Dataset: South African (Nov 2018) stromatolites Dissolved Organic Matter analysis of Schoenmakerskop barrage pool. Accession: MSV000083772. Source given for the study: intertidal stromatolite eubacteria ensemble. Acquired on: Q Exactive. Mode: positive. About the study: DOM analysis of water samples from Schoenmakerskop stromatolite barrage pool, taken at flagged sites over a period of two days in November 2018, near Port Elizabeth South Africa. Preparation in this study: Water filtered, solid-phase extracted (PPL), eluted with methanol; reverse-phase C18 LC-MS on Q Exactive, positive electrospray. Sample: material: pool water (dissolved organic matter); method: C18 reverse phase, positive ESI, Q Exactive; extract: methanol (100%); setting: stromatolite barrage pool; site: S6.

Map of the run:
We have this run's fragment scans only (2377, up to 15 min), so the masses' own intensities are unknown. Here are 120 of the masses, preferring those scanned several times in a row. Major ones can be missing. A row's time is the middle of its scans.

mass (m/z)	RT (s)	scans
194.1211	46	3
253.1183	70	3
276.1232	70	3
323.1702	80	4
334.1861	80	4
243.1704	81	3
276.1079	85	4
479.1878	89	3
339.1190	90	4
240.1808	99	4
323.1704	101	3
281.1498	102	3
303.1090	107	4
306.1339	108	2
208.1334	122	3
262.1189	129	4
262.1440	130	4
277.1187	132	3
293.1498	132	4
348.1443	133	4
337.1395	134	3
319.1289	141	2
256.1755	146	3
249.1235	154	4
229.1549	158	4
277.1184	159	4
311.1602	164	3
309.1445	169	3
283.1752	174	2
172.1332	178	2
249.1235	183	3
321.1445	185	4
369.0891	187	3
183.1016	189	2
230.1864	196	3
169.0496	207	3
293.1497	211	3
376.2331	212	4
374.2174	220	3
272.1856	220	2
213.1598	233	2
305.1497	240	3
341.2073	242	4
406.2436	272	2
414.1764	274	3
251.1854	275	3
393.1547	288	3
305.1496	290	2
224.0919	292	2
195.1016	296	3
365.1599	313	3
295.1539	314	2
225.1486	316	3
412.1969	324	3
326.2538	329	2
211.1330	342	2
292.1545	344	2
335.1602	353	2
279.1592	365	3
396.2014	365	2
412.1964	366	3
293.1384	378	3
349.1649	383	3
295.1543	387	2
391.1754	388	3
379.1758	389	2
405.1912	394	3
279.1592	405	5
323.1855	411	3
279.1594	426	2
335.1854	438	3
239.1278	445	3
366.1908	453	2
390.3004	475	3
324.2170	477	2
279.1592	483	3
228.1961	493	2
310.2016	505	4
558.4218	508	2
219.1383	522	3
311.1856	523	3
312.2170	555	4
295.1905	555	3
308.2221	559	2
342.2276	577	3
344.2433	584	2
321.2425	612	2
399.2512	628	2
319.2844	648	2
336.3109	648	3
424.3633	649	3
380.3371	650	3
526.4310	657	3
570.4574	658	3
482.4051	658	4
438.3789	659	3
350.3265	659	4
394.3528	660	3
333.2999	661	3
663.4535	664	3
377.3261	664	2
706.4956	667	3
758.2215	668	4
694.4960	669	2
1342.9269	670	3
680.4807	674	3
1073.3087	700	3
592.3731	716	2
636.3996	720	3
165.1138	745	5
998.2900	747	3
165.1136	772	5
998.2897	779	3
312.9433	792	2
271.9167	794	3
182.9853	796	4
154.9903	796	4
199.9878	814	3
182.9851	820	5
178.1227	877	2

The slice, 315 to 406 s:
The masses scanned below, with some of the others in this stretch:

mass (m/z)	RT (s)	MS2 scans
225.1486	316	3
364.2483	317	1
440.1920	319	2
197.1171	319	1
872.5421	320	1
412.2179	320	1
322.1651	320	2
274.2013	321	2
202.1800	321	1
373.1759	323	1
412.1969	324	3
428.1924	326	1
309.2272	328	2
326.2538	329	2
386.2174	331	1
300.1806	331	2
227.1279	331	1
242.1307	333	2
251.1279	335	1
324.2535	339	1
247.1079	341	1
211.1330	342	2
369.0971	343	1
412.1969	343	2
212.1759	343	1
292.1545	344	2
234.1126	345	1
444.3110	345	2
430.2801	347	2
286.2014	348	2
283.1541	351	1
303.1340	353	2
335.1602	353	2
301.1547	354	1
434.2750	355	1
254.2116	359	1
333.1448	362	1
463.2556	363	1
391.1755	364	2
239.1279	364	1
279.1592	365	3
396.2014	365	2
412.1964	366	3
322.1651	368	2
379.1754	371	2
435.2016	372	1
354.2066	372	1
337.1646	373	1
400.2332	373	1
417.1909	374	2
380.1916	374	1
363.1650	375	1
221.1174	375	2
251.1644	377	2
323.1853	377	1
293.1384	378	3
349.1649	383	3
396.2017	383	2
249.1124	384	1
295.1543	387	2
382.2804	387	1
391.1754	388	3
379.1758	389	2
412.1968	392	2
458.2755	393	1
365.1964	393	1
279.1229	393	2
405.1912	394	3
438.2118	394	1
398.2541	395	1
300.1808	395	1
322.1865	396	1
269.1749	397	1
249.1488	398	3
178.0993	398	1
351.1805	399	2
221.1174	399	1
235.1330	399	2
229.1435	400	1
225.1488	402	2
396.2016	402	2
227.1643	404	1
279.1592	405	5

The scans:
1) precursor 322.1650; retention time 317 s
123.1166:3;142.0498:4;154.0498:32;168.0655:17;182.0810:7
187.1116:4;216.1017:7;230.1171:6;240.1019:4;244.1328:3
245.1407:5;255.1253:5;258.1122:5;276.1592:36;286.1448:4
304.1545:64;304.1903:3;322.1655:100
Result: Assigned product ions: 304.1545 C17H22NO4+, 276.1592 C16H22NO3+, 168.0655 C8H10NO3+, 154.0498 C7H8NO3+. C17H24NO5+; most likely C17H23NO5 as [M+H]+. No structure assigned. Estimated probability 0.98.

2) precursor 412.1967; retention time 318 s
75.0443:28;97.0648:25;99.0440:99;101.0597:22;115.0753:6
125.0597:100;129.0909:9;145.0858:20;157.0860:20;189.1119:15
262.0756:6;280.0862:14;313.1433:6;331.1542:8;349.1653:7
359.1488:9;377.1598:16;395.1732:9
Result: C20H30NO8+; most likely C20H26O8 as [M+NH4]+. No structure assigned. Estimated probability 0.98.

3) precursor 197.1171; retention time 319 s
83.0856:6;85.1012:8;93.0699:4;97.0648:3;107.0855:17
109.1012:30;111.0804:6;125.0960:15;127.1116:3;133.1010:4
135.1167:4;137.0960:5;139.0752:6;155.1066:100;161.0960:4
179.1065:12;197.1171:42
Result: Assigned ions: 155.1066 C9H15O2+, 109.1012 C8H13+, 107.0855 C8H11+. Composition C11H17O3+; not identified further. Estimated probability 1.00.

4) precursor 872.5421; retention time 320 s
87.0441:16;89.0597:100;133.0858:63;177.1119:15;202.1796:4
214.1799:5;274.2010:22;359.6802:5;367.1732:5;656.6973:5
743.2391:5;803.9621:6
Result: Composition C38H82NO20+; not identified further. Estimated probability 0.92.

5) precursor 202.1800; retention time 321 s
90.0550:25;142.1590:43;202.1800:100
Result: C11H24NO2+; most likely C11H23NO2 as [M+H]+. No structure assigned. Estimated probability 0.98.
Candidates for C11H23NO2 [M+H]+, with the chance of each: CCCCCC(CC)NC(C)C(=O)O (0.06); 3-(octylamino)propanoic acid, CCCCCCCCNCCC(=O)O (0.04); other (0.90)

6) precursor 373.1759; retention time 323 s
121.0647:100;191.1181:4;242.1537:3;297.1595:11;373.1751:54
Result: Composition C20H25N2O5+; not identified further. Estimated probability 0.99.

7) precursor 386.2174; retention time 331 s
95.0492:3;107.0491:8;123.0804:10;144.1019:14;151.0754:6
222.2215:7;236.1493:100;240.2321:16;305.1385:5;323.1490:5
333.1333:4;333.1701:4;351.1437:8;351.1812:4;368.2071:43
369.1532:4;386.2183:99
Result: Fragments: 368.2071 C19H30NO6+, 240.2321 C15H30NO+, 236.1493 C10H22NO5+. Level 4: C19H32NO7+.

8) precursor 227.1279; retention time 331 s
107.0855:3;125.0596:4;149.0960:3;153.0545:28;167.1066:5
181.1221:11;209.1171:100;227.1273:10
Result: C12H19O4+; most likely C12H18O4 as [M+H]+. No structure assigned. Estimated probability 0.95.

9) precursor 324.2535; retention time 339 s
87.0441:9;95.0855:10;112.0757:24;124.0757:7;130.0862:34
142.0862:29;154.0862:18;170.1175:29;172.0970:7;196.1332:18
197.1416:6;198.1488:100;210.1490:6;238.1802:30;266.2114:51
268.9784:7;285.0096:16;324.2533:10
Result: Composition C19H34NO3+; not identified further. Estimated probability 0.99.

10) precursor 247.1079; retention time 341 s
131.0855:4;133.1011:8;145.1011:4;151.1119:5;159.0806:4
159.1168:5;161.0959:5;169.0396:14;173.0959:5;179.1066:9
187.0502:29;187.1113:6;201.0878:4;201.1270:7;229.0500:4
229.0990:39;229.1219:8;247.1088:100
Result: Ion formula probably C13H15N2O3+. The call may need more than this one scan. Estimated probability 0.61.

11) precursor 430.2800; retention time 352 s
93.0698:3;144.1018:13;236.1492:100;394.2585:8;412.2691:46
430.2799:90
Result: C22H40NO7+; most likely C22H39NO7 as [M+H]+. No structure assigned. Estimated probability 0.74.

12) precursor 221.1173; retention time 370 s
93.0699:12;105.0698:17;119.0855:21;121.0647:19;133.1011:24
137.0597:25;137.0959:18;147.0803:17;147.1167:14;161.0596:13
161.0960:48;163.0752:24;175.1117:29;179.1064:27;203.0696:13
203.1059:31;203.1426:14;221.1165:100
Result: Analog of Eremofortin B (CC(C)=C1CC2(C)C(=CC1=O)C1OC1C(O)C2C); mass difference -28.0313, -C2H4. So [M+H]+ of C13H16O3. The formula is firmer than the structure.

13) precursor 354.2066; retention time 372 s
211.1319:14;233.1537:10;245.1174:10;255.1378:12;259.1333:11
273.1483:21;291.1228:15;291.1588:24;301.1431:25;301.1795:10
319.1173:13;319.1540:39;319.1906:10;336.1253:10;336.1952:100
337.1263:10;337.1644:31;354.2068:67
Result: Fragment formulas: 336.1952 C22H26NO2+, 273.1483 C17H21O3+, 259.1333 C16H19O3+, 255.1378 C17H19O2+, 245.1174 C15H17O3+, 211.1319 C12H19O3+. Composition C22H28NO3+; not identified further. Estimated probability 0.94.

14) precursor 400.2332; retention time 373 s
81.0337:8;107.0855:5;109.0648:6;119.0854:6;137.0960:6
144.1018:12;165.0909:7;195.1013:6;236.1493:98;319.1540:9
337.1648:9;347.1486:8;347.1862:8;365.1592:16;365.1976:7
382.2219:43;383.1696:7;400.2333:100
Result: Ion formula probably C20H34NO7+. Estimated probability 0.79.

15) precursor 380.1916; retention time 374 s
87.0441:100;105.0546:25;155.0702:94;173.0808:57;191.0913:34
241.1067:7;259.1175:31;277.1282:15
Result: [M+NH4]+ of C16H26O9, probably CC(O)CC(=O)OC(C)CC(=O)OC(C)CC(=O)OC(C)CC(=O)O. Estimated probability 0.71.
Candidates for C16H26O9 [M+NH4]+, with the chance of each: CC(O)CC(=O)OC(C)CC(=O)OC(C)CC(=O)OC(C)CC(=O)O (0.71); other (0.29)

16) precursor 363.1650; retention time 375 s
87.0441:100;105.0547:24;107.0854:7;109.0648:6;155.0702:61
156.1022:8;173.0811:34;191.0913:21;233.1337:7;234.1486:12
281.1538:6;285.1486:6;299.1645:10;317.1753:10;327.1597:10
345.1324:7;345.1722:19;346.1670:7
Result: Comes out with scan 15, and the two masses fit one molecule, C16H26O9, as [M+NH4]+ there and [M+H]+ here. That would make the ion C16H27O9+.
Candidates for C16H26O9 [M+H]+, with the chance of each: CC(O)CC(=O)OC(C)CC(=O)OC(C)CC(=O)OC(C)CC(=O)O (0.50); other (0.50)

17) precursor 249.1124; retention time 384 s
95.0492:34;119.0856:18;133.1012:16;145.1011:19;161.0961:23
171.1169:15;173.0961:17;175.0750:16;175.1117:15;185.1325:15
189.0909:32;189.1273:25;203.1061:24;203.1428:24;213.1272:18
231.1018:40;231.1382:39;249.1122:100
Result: Composition C14H17O4+; not identified further. Estimated probability 1.00.

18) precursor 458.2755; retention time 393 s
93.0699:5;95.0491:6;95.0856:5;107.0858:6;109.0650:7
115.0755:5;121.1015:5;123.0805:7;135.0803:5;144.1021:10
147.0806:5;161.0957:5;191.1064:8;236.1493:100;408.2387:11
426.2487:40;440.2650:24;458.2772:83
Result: Assigned product ions: 440.2650 C23H38NO7+, 426.2487 C22H36NO7+, 408.2387 C22H34NO6+, 236.1493 C10H22NO5+, 191.1064 C12H15O2+, 144.1021 C7H14NO2+. Composition C23H40NO8+; not identified further. Estimated probability 0.94.

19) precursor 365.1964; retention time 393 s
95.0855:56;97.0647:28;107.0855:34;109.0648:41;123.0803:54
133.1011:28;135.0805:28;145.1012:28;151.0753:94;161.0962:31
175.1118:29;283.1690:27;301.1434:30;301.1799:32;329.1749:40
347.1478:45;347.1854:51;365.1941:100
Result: Composition C20H29O6+; not identified further. Estimated probability 1.00.

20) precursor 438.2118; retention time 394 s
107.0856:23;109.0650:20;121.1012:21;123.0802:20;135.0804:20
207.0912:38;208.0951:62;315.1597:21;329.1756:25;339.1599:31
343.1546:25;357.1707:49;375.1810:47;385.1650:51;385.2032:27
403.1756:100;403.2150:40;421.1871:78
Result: C22H32NO8+; most likely C22H28O8 as [M+NH4]+. No structure assigned. Estimated probability 0.98.
Candidates for C22H28O8 [M+NH4]+, with the chance of each: Castaneiolide, CCCCCC1CC2=C(C(=O)OC2=O)C(O)C(O)(CCCC)CC2=C1C(=O)OC2=O (0.18); CCCCCC1CC2=C(C(=O)OC2=O)C(O)C(O)C(CCCC)C2=C1C(=O)OC2=O (0.07); CC1CC12C(=O)C1=C(C(=O)C2O)C2(C)CCCC(C)(CC(=O)O)C2C(O)C1OC=O (0.06); other (0.69)

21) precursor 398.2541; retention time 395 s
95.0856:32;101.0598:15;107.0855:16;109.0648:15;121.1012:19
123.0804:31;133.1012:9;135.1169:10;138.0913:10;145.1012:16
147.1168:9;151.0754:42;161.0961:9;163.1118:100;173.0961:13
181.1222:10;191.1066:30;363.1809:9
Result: C21H36NO6+; most likely C21H32O6 as [M+NH4]+. No structure assigned. Estimated probability 0.92.

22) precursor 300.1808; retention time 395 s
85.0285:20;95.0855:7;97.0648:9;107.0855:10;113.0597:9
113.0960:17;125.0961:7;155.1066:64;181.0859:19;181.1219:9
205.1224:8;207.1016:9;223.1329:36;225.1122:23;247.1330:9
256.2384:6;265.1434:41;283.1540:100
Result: C15H26NO5+; most likely C15H22O5 as [M+NH4]+. No structure assigned. Estimated probability 0.99.

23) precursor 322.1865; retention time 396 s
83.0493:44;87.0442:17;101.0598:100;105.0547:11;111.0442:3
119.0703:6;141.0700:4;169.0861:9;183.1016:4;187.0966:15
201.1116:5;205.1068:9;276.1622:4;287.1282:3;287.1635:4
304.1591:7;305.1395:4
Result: Fragment formulas: 101.0598 C5H9O2+, 87.0442 C4H7O2+, 83.0493 C5H7O+. C14H28NO7+; most likely C14H24O7 as [M+NH4]+. No structure assigned. Estimated probability 0.96.

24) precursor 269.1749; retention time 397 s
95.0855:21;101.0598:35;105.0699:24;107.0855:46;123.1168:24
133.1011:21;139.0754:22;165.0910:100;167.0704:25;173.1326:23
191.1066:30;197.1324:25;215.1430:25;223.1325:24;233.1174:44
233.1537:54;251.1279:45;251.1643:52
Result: Composition C15H25O4+; not identified further. Estimated probability 1.00.

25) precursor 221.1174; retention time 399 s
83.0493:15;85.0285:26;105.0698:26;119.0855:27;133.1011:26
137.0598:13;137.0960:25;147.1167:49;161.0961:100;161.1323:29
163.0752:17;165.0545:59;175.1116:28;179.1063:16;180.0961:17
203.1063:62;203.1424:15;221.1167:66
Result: Composition C13H17O3+; not identified further. Estimated probability 1.00.

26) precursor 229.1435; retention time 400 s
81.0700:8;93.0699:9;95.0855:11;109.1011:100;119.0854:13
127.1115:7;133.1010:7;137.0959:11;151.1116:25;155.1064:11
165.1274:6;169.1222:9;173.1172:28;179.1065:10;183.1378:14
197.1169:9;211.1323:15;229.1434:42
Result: Assigned ions: 173.1172 C9H17O3+, 109.1011 C8H13+. C12H21O4+; most likely C12H20O4 as [M+H]+. No structure assigned. Estimated probability 0.81.

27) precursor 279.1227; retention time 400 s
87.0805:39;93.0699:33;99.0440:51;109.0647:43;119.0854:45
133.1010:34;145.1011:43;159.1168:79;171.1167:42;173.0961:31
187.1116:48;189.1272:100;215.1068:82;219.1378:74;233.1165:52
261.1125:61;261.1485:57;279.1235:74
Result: Assigned ions: 261.1125 C15H17O4+, 215.1068 C14H15O2+, 189.1272 C13H17O+, 159.1168 C12H15+. C15H19O5+; most likely C15H18O5 as [M+H]+. No structure assigned. Estimated probability 0.87.

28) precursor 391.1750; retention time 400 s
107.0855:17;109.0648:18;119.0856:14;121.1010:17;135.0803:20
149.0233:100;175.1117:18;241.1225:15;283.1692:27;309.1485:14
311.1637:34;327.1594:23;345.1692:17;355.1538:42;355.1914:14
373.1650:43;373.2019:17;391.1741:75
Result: C21H27O7+; most likely C21H26O7 as [M+H]+. No structure assigned. Estimated probability 0.84.

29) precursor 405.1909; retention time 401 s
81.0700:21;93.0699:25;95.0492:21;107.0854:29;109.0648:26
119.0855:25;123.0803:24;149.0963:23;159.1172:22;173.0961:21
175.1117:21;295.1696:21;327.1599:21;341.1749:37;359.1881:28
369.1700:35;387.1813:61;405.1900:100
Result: C22H29O7+; most likely C22H28O7 as [M+H]+. No structure assigned. Estimated probability 0.93.

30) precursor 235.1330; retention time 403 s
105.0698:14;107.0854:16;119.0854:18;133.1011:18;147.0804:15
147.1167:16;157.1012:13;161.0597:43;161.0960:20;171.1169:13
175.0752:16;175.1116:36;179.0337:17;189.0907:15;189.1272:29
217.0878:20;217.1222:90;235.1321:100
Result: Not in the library, but it fragments like parthenolide (C=C1C(=O)OC2C1CCC(C)=CCCC1(C)OC21) offset by -14.0157 = -CH2. Formula C14H18O3, [M+H]+. The formula is firmer than the structure.

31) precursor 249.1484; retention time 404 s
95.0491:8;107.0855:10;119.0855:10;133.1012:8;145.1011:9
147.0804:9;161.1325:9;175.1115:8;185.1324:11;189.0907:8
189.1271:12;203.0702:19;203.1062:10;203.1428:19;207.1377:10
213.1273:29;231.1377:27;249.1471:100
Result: Composition C15H21O3+; not identified further. Estimated probability 1.00.

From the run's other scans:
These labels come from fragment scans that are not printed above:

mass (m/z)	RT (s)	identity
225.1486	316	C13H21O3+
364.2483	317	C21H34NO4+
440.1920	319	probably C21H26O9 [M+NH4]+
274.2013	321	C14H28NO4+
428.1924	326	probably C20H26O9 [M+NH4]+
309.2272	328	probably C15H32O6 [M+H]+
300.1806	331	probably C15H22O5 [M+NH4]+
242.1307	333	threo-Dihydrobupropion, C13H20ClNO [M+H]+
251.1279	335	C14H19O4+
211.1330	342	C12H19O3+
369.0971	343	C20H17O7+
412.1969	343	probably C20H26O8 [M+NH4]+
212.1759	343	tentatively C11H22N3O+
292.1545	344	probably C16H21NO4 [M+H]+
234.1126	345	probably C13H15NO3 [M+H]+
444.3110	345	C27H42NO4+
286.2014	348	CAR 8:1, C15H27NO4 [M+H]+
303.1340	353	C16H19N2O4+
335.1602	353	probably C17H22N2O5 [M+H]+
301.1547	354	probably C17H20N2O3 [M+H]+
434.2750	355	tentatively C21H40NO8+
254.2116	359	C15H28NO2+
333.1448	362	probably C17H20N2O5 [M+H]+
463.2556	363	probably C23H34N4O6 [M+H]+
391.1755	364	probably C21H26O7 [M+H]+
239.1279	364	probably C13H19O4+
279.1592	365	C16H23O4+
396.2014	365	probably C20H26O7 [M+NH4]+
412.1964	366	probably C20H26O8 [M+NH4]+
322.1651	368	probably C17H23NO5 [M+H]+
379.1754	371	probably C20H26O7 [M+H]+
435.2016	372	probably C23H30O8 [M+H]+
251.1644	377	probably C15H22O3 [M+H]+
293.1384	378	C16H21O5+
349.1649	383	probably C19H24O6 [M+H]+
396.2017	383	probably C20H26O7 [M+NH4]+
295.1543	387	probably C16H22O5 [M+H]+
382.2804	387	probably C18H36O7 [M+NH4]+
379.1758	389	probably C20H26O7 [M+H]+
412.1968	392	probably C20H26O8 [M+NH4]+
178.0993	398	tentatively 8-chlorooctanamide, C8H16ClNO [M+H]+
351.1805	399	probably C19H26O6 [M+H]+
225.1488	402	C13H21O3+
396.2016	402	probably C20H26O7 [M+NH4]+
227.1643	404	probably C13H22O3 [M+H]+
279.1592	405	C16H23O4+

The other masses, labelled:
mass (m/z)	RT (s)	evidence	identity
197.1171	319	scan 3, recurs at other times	C11H17O3+ (perhaps background, or a peak's tail)
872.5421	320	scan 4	C38H82NO20+, in a PEG-type series, so probably a contaminant
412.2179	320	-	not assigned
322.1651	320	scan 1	probably C17H23NO5 [M+H]+
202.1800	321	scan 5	probably C11H23NO2 [M+H]+
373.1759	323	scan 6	C20H25N2O5+
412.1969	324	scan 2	probably C20H26O8 [M+NH4]+
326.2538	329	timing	probably [M+NH4]+ of the molecule that gives 309.2272 (C15H32O6)
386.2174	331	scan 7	C19H32NO7+
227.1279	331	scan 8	probably C12H18O4 [M+H]+
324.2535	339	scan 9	C19H34NO3+
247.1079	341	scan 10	tentatively C13H15N2O3+
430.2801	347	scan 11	probably C22H39NO7 [M+H]+
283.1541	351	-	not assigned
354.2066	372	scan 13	C22H28NO3+
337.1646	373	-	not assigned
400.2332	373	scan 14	tentatively C20H34NO7+
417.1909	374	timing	probably [M+H-H2O]+ of the molecule that gives 435.2016 (C23H30O8)
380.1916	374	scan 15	likely CC(O)CC(=O)OC(C)CC(=O)OC(C)CC(=O)OC(C)CC(=O)O, C16H26O9 [M+NH4]+
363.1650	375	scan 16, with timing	probably [M+H]+ of the molecule that gives 380.1916 (C16H26O9)
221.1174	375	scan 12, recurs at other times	probably C13H16O3 [M+H]+ (perhaps background, or a peak's tail)
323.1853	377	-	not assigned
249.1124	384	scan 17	C14H17O4+
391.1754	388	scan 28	probably C21H26O7 [M+H]+
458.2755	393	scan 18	C23H40NO8+
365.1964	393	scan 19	C20H29O6+
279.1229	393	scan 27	probably C15H18O5 [M+H]+
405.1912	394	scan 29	probably C22H28O7 [M+H]+
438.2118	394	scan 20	probably C22H28O8 [M+NH4]+
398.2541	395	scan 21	probably C21H32O6 [M+NH4]+
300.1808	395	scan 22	probably C15H22O5 [M+NH4]+
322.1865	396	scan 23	probably C14H24O7 [M+NH4]+
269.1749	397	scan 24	C15H25O4+
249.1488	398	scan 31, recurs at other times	C15H21O3+ (perhaps background, or a peak's tail)
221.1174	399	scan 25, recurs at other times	C13H17O3+ (perhaps background, or a peak's tail)
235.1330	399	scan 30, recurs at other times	probably C14H18O3 [M+H]+ (perhaps background, or a peak's tail)
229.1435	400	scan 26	probably C12H20O4 [M+H]+

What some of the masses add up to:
- At 328 s, 2 masses probably come from one molecule, C15H32O6: 309.2272 [M+H]+ and 326.2538 [M+NH4]+.
- At 372 s, 2 masses probably come from one molecule, C23H30O8: 435.2016 [M+H]+ and 417.1909 [M+H-H2O]+.
- At 374 s, 2 masses probably come from one molecule, likely CC(O)CC(=O)OC(C)CC(=O)OC(C)CC(=O)OC(C)CC(=O)O (C16H26O9): 380.1916 [M+NH4]+ and 363.1650 [M+H]+.